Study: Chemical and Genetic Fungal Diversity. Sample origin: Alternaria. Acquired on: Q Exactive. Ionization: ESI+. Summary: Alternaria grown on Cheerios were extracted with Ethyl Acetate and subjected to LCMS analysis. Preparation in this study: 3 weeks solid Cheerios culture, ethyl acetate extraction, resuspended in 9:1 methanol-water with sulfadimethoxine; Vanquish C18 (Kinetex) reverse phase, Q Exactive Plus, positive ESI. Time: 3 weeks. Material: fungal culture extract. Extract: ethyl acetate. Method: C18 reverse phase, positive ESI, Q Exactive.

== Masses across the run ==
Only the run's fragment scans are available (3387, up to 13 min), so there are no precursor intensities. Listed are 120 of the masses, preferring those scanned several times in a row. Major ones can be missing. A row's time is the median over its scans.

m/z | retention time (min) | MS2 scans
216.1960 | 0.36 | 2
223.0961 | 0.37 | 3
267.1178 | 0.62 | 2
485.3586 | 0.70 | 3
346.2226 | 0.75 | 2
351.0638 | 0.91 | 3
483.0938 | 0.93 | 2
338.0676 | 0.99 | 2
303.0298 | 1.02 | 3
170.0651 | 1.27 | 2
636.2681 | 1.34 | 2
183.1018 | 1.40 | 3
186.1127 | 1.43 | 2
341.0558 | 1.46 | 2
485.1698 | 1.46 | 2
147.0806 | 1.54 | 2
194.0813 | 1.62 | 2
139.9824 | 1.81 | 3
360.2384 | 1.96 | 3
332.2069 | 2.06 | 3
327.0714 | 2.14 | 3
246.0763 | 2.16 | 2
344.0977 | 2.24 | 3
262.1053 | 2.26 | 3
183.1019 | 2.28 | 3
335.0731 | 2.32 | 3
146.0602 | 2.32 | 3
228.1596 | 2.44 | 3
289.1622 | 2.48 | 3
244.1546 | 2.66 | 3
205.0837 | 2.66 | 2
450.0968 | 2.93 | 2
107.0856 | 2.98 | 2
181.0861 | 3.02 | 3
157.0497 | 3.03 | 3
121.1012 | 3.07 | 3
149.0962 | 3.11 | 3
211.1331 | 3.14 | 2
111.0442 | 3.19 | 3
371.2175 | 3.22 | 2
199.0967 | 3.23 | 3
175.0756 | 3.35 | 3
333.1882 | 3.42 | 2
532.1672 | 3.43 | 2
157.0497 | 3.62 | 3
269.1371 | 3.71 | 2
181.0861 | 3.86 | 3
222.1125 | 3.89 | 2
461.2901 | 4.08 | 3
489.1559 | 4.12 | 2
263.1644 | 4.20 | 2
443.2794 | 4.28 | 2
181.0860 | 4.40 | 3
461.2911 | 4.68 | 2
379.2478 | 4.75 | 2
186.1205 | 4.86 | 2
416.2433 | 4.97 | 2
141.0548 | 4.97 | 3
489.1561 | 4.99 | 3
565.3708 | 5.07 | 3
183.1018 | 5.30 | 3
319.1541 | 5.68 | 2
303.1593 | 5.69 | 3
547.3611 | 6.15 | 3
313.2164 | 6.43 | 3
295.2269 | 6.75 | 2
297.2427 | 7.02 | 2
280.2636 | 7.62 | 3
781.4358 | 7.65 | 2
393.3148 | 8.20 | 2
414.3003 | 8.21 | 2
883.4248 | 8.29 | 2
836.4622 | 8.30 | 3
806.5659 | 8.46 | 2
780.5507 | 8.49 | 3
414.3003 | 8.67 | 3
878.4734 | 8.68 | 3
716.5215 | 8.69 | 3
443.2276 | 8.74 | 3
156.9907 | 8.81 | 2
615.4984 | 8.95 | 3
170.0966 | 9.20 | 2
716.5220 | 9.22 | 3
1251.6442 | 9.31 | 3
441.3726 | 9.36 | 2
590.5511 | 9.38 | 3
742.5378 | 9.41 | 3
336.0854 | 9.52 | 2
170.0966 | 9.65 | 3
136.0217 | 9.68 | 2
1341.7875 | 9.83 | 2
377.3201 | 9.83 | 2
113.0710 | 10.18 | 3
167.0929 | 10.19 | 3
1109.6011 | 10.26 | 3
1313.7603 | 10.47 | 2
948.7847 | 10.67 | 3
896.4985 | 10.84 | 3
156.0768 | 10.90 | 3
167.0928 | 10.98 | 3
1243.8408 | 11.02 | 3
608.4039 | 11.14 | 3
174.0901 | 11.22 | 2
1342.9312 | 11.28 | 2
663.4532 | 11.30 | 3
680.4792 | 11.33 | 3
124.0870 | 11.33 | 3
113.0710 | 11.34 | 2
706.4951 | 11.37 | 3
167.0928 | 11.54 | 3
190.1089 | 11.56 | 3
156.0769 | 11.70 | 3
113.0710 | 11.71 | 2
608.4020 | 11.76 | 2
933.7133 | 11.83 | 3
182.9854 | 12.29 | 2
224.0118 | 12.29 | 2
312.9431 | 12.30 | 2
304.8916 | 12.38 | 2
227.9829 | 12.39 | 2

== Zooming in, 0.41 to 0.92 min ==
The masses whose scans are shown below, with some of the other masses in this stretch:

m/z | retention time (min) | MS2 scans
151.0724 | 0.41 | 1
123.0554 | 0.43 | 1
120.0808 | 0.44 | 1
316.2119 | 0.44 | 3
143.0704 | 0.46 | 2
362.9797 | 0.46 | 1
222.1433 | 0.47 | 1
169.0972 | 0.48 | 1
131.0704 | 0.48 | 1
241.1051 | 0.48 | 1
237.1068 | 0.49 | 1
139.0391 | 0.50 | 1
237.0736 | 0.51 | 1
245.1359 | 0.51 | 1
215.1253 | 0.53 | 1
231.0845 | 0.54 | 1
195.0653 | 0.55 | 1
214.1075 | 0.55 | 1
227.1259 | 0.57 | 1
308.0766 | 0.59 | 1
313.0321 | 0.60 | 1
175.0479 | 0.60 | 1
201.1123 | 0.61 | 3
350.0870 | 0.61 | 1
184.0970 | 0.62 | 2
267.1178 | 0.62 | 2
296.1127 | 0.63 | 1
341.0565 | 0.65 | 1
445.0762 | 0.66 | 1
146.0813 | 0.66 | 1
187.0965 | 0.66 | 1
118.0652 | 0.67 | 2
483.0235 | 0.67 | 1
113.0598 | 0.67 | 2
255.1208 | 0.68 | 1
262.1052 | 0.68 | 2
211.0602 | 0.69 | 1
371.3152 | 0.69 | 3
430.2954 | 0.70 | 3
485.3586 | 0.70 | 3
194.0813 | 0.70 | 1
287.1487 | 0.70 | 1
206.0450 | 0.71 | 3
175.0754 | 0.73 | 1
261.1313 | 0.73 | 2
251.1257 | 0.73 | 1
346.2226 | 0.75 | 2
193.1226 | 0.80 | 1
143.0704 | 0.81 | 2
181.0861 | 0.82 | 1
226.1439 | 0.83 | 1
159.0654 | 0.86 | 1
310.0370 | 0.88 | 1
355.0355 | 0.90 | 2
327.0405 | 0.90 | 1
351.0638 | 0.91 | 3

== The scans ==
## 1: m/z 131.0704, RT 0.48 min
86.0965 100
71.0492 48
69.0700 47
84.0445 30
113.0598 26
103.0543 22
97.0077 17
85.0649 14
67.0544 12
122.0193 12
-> Neutral losses: H2O to 113.0598, CH2O2 to 85.0649, C2H4O2 to 71.0492, CH2O2 + H2O to 67.0544. Low-mass fragments fit 113.0598 C6H9O2+, 85.0649 C5H9O+, 84.0445 C4H6NO+, 71.0492 C4H7O+, 69.0700 C5H9+, 67.0544 C5H7+. Commonly read as 84.0445 (glutamate or glutamine fragment), though other structures fit. No confident formula. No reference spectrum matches.

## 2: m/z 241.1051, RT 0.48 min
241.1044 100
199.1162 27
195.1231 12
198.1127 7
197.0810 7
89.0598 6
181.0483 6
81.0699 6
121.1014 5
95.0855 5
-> Ion formula C10H18NaO5+; adduct and structure open. Another ion of the same compound would help confirm this.

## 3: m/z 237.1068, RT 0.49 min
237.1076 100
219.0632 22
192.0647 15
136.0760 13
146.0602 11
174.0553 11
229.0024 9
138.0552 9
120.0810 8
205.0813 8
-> Neutral losses: CH4O to 205.0813. Low-mass fragments fit 136.0760 C8H10NO+, 120.0810 C8H10N+. Commonly read as 136.0760 (tyrosine immonium), 120.0810 (phenylalanine immonium), though other structures fit. No confident formula. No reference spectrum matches.

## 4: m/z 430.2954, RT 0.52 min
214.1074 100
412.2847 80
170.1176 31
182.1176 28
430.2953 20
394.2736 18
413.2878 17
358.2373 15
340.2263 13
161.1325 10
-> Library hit: C1(C)(C2C=CC3CC(C)CC(C)C3C2C(=O)c2c(O)c(C(C)CC)n(C)c2O)OC1C; C26H39NO4; [M+H]+.
Peaks: 430.2953: C26H40NO4+ (precursor); 412.2847: C26H38NO3+; 394.2736: C26H36NO2+; 358.2373: C22H32NO3+ (piece *C1C=CC2CC(C)CC(C)C2C1C(=O)c1c(O)c(C(C)CC)n(C)c1O); 340.2263: C22H30NO2+; 214.1074: C10H16NO4+; 182.1176: C10H16NO2+; 170.1176: C9H16NO2+ (piece *c1c(O)c(C(C)CC)n(C)c1O); 161.1325: C12H17+

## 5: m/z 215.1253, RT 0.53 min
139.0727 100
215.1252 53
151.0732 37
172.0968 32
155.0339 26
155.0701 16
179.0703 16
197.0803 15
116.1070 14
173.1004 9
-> Tentatively 2-N,4-N-bis(methoxymethyl)-1,3,5-triazine-2,4,6-triamine, COCNc1nc(N)nc(NCOC)n1 (C7H14N6O2, [M+H]+). A better scan would help confirm this. Estimated probability 0.61.
Structure candidates for C7H14N6O2 [M+H]+, most likely first: 2-N,4-N-bis(methoxymethyl)-1,3,5-triazine-2,4,6-triamine, COCNc1nc(N)nc(NCOC)n1, p=61%; 2-N,2-N-bis(methoxymethyl)-1,3,5-triazine-2,4,6-triamine, COCN(COC)c1nc(N)nc(N)n1, p=9%; none of these, p=30%

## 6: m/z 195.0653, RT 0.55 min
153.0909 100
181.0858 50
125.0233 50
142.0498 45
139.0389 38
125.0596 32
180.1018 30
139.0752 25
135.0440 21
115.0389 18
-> Likely formula C10H10O4 ([M+H]+, ion C10H11O4+). Much of the strong signal is not assigned to this ion.

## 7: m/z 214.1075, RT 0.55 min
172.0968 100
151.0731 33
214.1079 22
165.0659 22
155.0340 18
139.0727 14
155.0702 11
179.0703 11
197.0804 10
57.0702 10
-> Likely formula C10H15NO4 ([M+H]+, ion C10H16NO4+). Estimated probability 0.83.
Peaks: 214.1079: C10H16NO4+ (precursor); 197.0804: C10H13O4+; 179.0703: C10H11O3+; 172.0968: C8H14NO3+; 155.0702: C8H11O3+; 155.0340: C7H7O4+; 57.0702: C4H9+

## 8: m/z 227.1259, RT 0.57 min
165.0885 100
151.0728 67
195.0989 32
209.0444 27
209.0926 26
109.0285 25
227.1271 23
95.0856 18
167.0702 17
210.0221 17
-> Neutral losses: CH4O to 195.0989. Low-mass fragments fit 95.0856 C7H11+. No confident formula. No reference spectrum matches.

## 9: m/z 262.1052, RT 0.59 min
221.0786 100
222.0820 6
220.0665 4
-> Likely formula C12H17NO4 ([M+Na]+, ion C12H17NNaO4+). Another ion of the same compound would help confirm this. Estimated probability 0.90.
Peaks: 221.0786: C10H14NaO4+

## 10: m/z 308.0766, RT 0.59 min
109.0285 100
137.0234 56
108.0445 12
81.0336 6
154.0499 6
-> Ion formula C14H14NO7+; adduct and structure open. Estimated probability 0.99.
Peaks: 154.0499: C7H8NO3+; 137.0234: C7H5O3+; 109.0285: C6H5O2+; 108.0445: C6H6NO+; 81.0336: C5H5O+

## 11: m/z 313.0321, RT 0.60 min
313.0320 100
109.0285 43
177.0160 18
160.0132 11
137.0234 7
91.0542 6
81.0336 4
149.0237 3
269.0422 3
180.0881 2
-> Likely formula C14H10O7 ([M+Na]+, ion C14H10NaO7+). Estimated probability 0.72.
Peaks: 313.0320: C14H10NaO7+ (precursor); 269.0422: C13H10NaO5+; 177.0160: C7H6NaO4+; 160.0132: C7H5NaO3+•; 149.0237: C8H5O3+; 137.0234: C7H5O3+; 109.0285: C6H5O2+; 91.0542: C7H7+; 81.0336: C5H5O+

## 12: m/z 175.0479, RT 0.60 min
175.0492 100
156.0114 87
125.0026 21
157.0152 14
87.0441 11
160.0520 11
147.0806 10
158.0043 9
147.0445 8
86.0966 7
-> Ion formula C7H8N2NaO2+; adduct and structure open. Another ion of the same compound would help confirm this.

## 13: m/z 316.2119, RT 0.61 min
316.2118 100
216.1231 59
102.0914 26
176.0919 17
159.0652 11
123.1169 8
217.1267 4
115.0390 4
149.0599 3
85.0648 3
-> Tentatively COC(=O)CCC(=O)OCCN1C(C)(C)CC(O)CC1(C)C (C16H29NO5, [M+H]+). Estimated probability 0.64.
Structure candidates for C16H29NO5 [M+H]+, most likely first: COC(=O)CCC(=O)OCCN1C(C)(C)CC(O)CC1(C)C, p=64%; C=C(CC(=O)OC)OOCCN1C(C)(C)CC(O)CC1(C)C, p=6%; COC(=O)CCC(=O)OCCN1C(C)(C)CCC(O)C1(C)C, p=3%; none of these, p=27%
Peaks: 316.2118: C16H30NO5+ (precursor); 216.1231: C10H18NO4+; 176.0919: C7H14NO4+; 159.0652: C7H11O4+; 149.0599: C9H9O2+; 123.1169: C9H15+; 115.0390: C5H7O3+; 102.0914: C5H12NO+; 85.0648: C5H9O+

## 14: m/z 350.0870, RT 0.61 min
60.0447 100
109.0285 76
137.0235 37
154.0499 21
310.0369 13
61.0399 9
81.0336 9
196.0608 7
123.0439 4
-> Ion formula probably C16H16NO8+. Estimated probability 0.51.
Peaks: 196.0608: C9H10NO4+; 154.0499: C7H8NO3+; 137.0235: C7H5O3+; 123.0439: C7H7O2+; 109.0285: C6H5O2+; 81.0336: C5H5O+; 60.0447: C2H6NO+

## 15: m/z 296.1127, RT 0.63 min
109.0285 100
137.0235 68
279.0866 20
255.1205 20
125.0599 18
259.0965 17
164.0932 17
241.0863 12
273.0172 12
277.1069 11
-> Likely formula C14H14O6 ([M+NH4]+, ion C14H18NO6+). Estimated probability 0.96.
Peaks: 279.0866: C14H15O6+; 137.0235: C7H5O3+; 125.0599: C7H9O2+; 109.0285: C6H5O2+

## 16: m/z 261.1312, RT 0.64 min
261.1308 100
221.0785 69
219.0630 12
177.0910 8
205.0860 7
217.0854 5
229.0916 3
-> Ion formula probably C10H22NaO6+. Another ion of the same compound would help confirm this.

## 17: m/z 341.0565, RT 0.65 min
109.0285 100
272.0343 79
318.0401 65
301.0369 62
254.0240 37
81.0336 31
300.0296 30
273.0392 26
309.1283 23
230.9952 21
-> Likely iron adduct ion: FeC13H19NO6+. Estimated probability 0.67.

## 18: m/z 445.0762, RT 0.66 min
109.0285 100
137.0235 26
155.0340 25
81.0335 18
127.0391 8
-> Low-mass fragments fit 155.0340 C7H7O4+, 127.0391 C6H7O3+, 109.0285 C6H5O2+, 81.0335 C5H5O+. No confident formula. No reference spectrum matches.

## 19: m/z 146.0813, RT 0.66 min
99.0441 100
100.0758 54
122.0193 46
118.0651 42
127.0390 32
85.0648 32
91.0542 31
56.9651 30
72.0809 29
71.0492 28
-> Likely formula C6H11NO3 ([M+H]+, ion C6H12NO3+).

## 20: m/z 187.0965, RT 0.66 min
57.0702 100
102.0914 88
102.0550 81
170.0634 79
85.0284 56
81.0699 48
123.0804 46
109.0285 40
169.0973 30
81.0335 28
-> Likely formula C9H14O4 ([M+H]+, ion C9H15O4+).

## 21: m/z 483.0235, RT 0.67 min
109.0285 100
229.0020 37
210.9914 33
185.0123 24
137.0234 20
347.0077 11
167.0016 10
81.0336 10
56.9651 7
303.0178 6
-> Low-mass fragments fit 109.0285 C6H5O2+, 81.0336 C5H5O+. No confident formula. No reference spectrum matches.

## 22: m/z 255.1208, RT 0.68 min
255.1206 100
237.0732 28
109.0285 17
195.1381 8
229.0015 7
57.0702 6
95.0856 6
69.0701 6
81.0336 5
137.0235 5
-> Low-mass fragments fit 109.0285 C6H5O2+, 95.0856 C7H11+, 81.0336 C5H5O+, 69.0701 C5H9+, 57.0702 C4H9+. No confident formula. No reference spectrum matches.

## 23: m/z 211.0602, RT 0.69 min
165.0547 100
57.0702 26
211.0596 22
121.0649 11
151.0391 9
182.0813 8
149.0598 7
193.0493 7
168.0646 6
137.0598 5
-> Likely formula C10H10O5 ([M+H]+, ion C10H11O5+). Estimated probability 0.86.
Peaks: 211.0596: C10H11O5+ (precursor); 193.0493: C10H9O4+; 165.0547: C9H9O3+; 151.0391: C8H7O3+; 149.0598: C9H9O2+; 137.0598: C8H9O2+; 121.0649: C8H9O+

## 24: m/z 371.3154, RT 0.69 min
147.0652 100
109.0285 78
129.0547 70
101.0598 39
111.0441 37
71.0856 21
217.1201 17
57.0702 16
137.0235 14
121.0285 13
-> [M+H]+ of C22H42O4, probably Di(2-ethylhexyl) adipate, CCCCC(CC)COC(=O)CCCCC(=O)OCC(CC)CCCC. Estimated probability 0.84.
Structure candidates for C22H42O4 [M+H]+, most likely first: Di(2-ethylhexyl) adipate, CCCCC(CC)COC(=O)CCCCC(=O)OCC(CC)CCCC, p=84%; none of these, p=16%
Peaks: 147.0652: C6H11O4+; 129.0547: C6H9O3+; 111.0441: C6H7O2+; 109.0285: C6H5O2+; 101.0598: C5H9O2+; 71.0856: C5H11+; 57.0702: C4H9+ (piece *CCCC)

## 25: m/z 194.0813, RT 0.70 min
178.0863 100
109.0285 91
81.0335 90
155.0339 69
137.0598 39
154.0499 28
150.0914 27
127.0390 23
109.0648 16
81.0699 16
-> Ion formula C10H12NO3+; adduct and structure open. Estimated probability 0.96.
Peaks: 154.0499: C7H8NO3+; 150.0914: C9H12NO+; 137.0598: C8H9O2+; 127.0390: C6H7O3+; 109.0648: C7H9O+; 109.0285: C6H5O2+; 81.0699: C6H9+; 81.0335: C5H5O+

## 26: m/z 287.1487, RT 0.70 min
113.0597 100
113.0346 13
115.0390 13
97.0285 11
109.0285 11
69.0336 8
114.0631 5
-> Tentatively C=C(C)C(=O)OCCOCCOCCOC(=O)C(=C)C (C14H22O6, [M+H]+). Estimated probability 0.51.
Structure candidates for C14H22O6 [M+H]+, most likely first: C=C(C)C(=O)OCCOCCOCCOC(=O)C(=C)C, p=51%; none of these, p=49%
Peaks: 115.0390: C5H7O3+; 113.0597: C6H9O2+; 109.0285: C6H5O2+; 97.0285: C5H5O2+; 69.0336: C4H5O+

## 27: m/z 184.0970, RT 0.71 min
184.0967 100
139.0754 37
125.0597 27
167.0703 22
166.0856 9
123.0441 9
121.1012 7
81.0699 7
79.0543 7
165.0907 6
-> Ion formula C9H14NO3+; adduct and structure open. Estimated probability 1.00.
Peaks: 184.0967: C9H14NO3+ (precursor); 167.0703: C9H11O3+; 166.0856: C9H12NO2+; 139.0754: C8H11O2+; 125.0597: C7H9O2+; 123.0441: C7H7O2+; 81.0699: C6H9+; 79.0543: C6H7+

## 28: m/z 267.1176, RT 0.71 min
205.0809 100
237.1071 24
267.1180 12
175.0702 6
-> Likely formula C8H16N6O3 ([M+Na]+, ion C8H16N6NaO3+). Estimated probability 0.78.
Structure candidates for C8H16N6O3 [M+Na]+, most likely first: COCN(COC)c1nc(N)nc(NCO)n1, p=47%; COCNc1nc(NCO)nc(NCOC)n1, p=10%; COCNc1nc(N)nc(N(CO)COC)n1, p=5%; none of these, p=38%
Peaks: 267.1180: C8H16N6NaO3+ (precursor); 237.1071: C7H14N6NaO2+; 205.0809: C6H10N6NaO+

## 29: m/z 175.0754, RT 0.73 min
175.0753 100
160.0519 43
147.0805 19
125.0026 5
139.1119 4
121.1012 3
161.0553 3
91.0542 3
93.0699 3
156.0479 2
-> Ion formula C11H11O2+; adduct and structure open. Estimated probability 1.00.
Peaks: 175.0753: C11H11O2+ (precursor); 160.0519: C10H8O2+•; 147.0805: C10H11O+; 93.0699: C7H9+; 91.0542: C7H7+

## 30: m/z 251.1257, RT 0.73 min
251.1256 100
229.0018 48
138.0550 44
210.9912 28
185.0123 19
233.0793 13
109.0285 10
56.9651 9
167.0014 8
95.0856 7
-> Ion formula probably C12H20NaO4+. Another ion of the same compound would help confirm this.

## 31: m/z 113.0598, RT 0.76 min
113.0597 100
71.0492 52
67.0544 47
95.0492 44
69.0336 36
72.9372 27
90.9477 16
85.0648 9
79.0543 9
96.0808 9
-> Ion formula C6H9O2+; adduct and structure open. Estimated probability 1.00.
Peaks: 113.0597: C6H9O2+ (precursor); 95.0492: C6H7O+; 85.0648: C5H9O+; 71.0492: C4H7O+; 69.0336: C4H5O+; 67.0544: C5H7+

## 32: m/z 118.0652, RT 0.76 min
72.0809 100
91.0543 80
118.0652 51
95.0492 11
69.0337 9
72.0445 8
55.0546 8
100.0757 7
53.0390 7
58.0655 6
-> Ion formula probably C8H8N+.

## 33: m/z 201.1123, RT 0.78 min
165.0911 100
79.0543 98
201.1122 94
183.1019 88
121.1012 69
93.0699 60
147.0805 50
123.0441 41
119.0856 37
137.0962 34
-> Ion formula C10H17O4+; adduct and structure open. Estimated probability 1.00.
Peaks: 201.1122: C10H17O4+ (precursor); 183.1019: C10H15O3+; 165.0911: C10H13O2+; 147.0805: C10H11O+; 137.0962: C9H13O+; 123.0441: C7H7O2+; 121.1012: C9H13+; 119.0856: C9H11+; 93.0699: C7H9+; 79.0543: C6H7+

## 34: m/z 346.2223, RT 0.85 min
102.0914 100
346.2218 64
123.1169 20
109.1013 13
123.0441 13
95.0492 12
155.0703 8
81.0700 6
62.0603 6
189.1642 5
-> Likely formula C17H31NO6 ([M+H]+, ion C17H32NO6+). Estimated probability 0.80.
Peaks: 346.2218: C17H32NO6+ (precursor); 189.1642: C14H21+; 155.0703: C8H11O3+; 123.1169: C9H15+; 123.0441: C7H7O2+; 109.1013: C8H13+; 102.0914: C5H12NO+; 95.0492: C6H7O+; 81.0700: C6H9+; 62.0603: C2H8NO+

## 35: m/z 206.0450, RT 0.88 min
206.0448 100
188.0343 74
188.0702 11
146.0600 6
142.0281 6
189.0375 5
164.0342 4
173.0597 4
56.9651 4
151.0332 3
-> Likely formula C10H7NO4 ([M+H]+, ion C10H8NO4+). Estimated probability 0.76.
Peaks: 206.0448: C10H8NO4+ (precursor); 188.0343: C10H6NO3+; 164.0342: C8H6NO3+

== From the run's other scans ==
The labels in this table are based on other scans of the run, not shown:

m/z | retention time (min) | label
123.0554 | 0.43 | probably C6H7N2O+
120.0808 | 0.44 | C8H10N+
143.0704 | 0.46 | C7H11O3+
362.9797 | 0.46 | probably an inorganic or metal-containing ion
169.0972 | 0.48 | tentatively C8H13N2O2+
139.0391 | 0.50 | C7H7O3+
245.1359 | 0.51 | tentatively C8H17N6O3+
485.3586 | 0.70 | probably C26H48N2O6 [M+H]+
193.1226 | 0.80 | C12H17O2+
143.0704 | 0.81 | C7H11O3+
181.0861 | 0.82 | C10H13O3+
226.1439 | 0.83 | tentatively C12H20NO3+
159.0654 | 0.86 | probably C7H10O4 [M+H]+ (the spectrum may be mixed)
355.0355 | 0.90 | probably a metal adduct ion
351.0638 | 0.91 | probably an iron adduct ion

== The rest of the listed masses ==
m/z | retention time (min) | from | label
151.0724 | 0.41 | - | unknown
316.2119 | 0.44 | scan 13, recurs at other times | tentatively COC(=O)CCC(=O)OCCN1C(C)(C)CC(O)CC1(C)C, C16H29NO5 [M+H]+, usually a lab contaminant (perhaps background, or a peak's tail)
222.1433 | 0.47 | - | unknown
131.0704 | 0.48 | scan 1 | unknown
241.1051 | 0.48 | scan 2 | probably C10H18NaO5+
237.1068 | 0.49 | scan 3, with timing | probably [M+Na]+ of the molecule that gives 215.1253 (C7H14N6O2), usually a lab contaminant
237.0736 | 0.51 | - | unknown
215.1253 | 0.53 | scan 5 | tentatively 2-N,4-N-bis(methoxymethyl)-1,3,5-triazine-2,4,6-triamine, C7H14N6O2 [M+H]+, usually a lab contaminant
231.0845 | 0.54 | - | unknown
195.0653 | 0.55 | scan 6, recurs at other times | probably C10H10O4 [M+H]+ (the spectrum may be mixed) (perhaps background, or a peak's tail)
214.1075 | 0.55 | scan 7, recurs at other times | probably C10H15NO4 [M+H]+ (perhaps background, or a peak's tail)
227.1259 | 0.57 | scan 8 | unknown
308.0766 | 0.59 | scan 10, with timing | probably [M+NH4]+ of the molecule that gives 313.0321 (C14H10O7)
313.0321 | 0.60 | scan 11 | probably C14H10O7 [M+Na]+
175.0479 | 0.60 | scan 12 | probably C7H8N2NaO2+
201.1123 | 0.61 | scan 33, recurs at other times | C10H17O4+ (perhaps background, or a peak's tail)
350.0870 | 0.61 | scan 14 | tentatively C16H16NO8+
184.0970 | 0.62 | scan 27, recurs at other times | C9H14NO3+ (perhaps background, or a peak's tail)
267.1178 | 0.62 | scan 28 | probably C8H16N6O3 [M+Na]+
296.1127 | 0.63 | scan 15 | probably C14H14O6 [M+NH4]+
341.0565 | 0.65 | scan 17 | probably an iron adduct ion
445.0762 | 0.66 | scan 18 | unknown
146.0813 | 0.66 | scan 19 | probably C6H11NO3 [M+H]+
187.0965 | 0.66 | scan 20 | probably C9H14O4 [M+H]+
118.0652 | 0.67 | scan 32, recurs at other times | tentatively C8H8N+ (perhaps background, or a peak's tail)
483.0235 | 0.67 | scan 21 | unknown
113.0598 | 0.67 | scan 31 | C6H9O2+
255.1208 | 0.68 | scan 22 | unknown
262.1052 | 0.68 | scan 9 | probably C12H17NO4 [M+Na]+
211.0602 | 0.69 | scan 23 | probably C10H10O5 [M+H]+
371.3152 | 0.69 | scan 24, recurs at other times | likely Di(2-ethylhexyl) adipate, C22H42O4 [M+H]+, usually a lab contaminant (perhaps background, or a peak's tail)
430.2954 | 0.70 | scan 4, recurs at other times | putatively CCC(C)c1c(O)c(C(=O)C2C3C(C)CC(C)CC3C=CC2C2(C)OC2C)c(O)n1C, C26H39NO4 [M+H]+ (perhaps background, or a peak's tail)
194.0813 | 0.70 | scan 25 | C10H12NO3+
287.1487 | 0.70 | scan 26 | tentatively C=C(C)C(=O)OCCOCCOCCOC(=O)C(=C)C, C14H22O6 [M+H]+, usually a lab contaminant
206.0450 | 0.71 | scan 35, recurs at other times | probably C10H7NO4 [M+H]+ (perhaps background, or a peak's tail)
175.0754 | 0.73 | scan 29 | C11H11O2+
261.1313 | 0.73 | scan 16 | tentatively C10H22NaO6+
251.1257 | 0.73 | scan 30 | tentatively C12H20NaO4+
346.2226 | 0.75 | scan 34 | probably C17H31NO6 [M+H]+
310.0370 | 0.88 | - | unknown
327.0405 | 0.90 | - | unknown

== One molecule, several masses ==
- At 0.53 min, 2 masses probably come from one molecule, tentatively 2-N,4-N-bis(methoxymethyl)-1,3,5-triazine-2,4,6-triamine (C7H14N6O2), usually a lab contaminant: 215.1253 [M+H]+ and 237.1068 [M+Na]+.
- At 0.60 min, 2 masses probably come from one molecule, C14H10O7: 313.0321 [M+Na]+ and 308.0766 [M+NH4]+.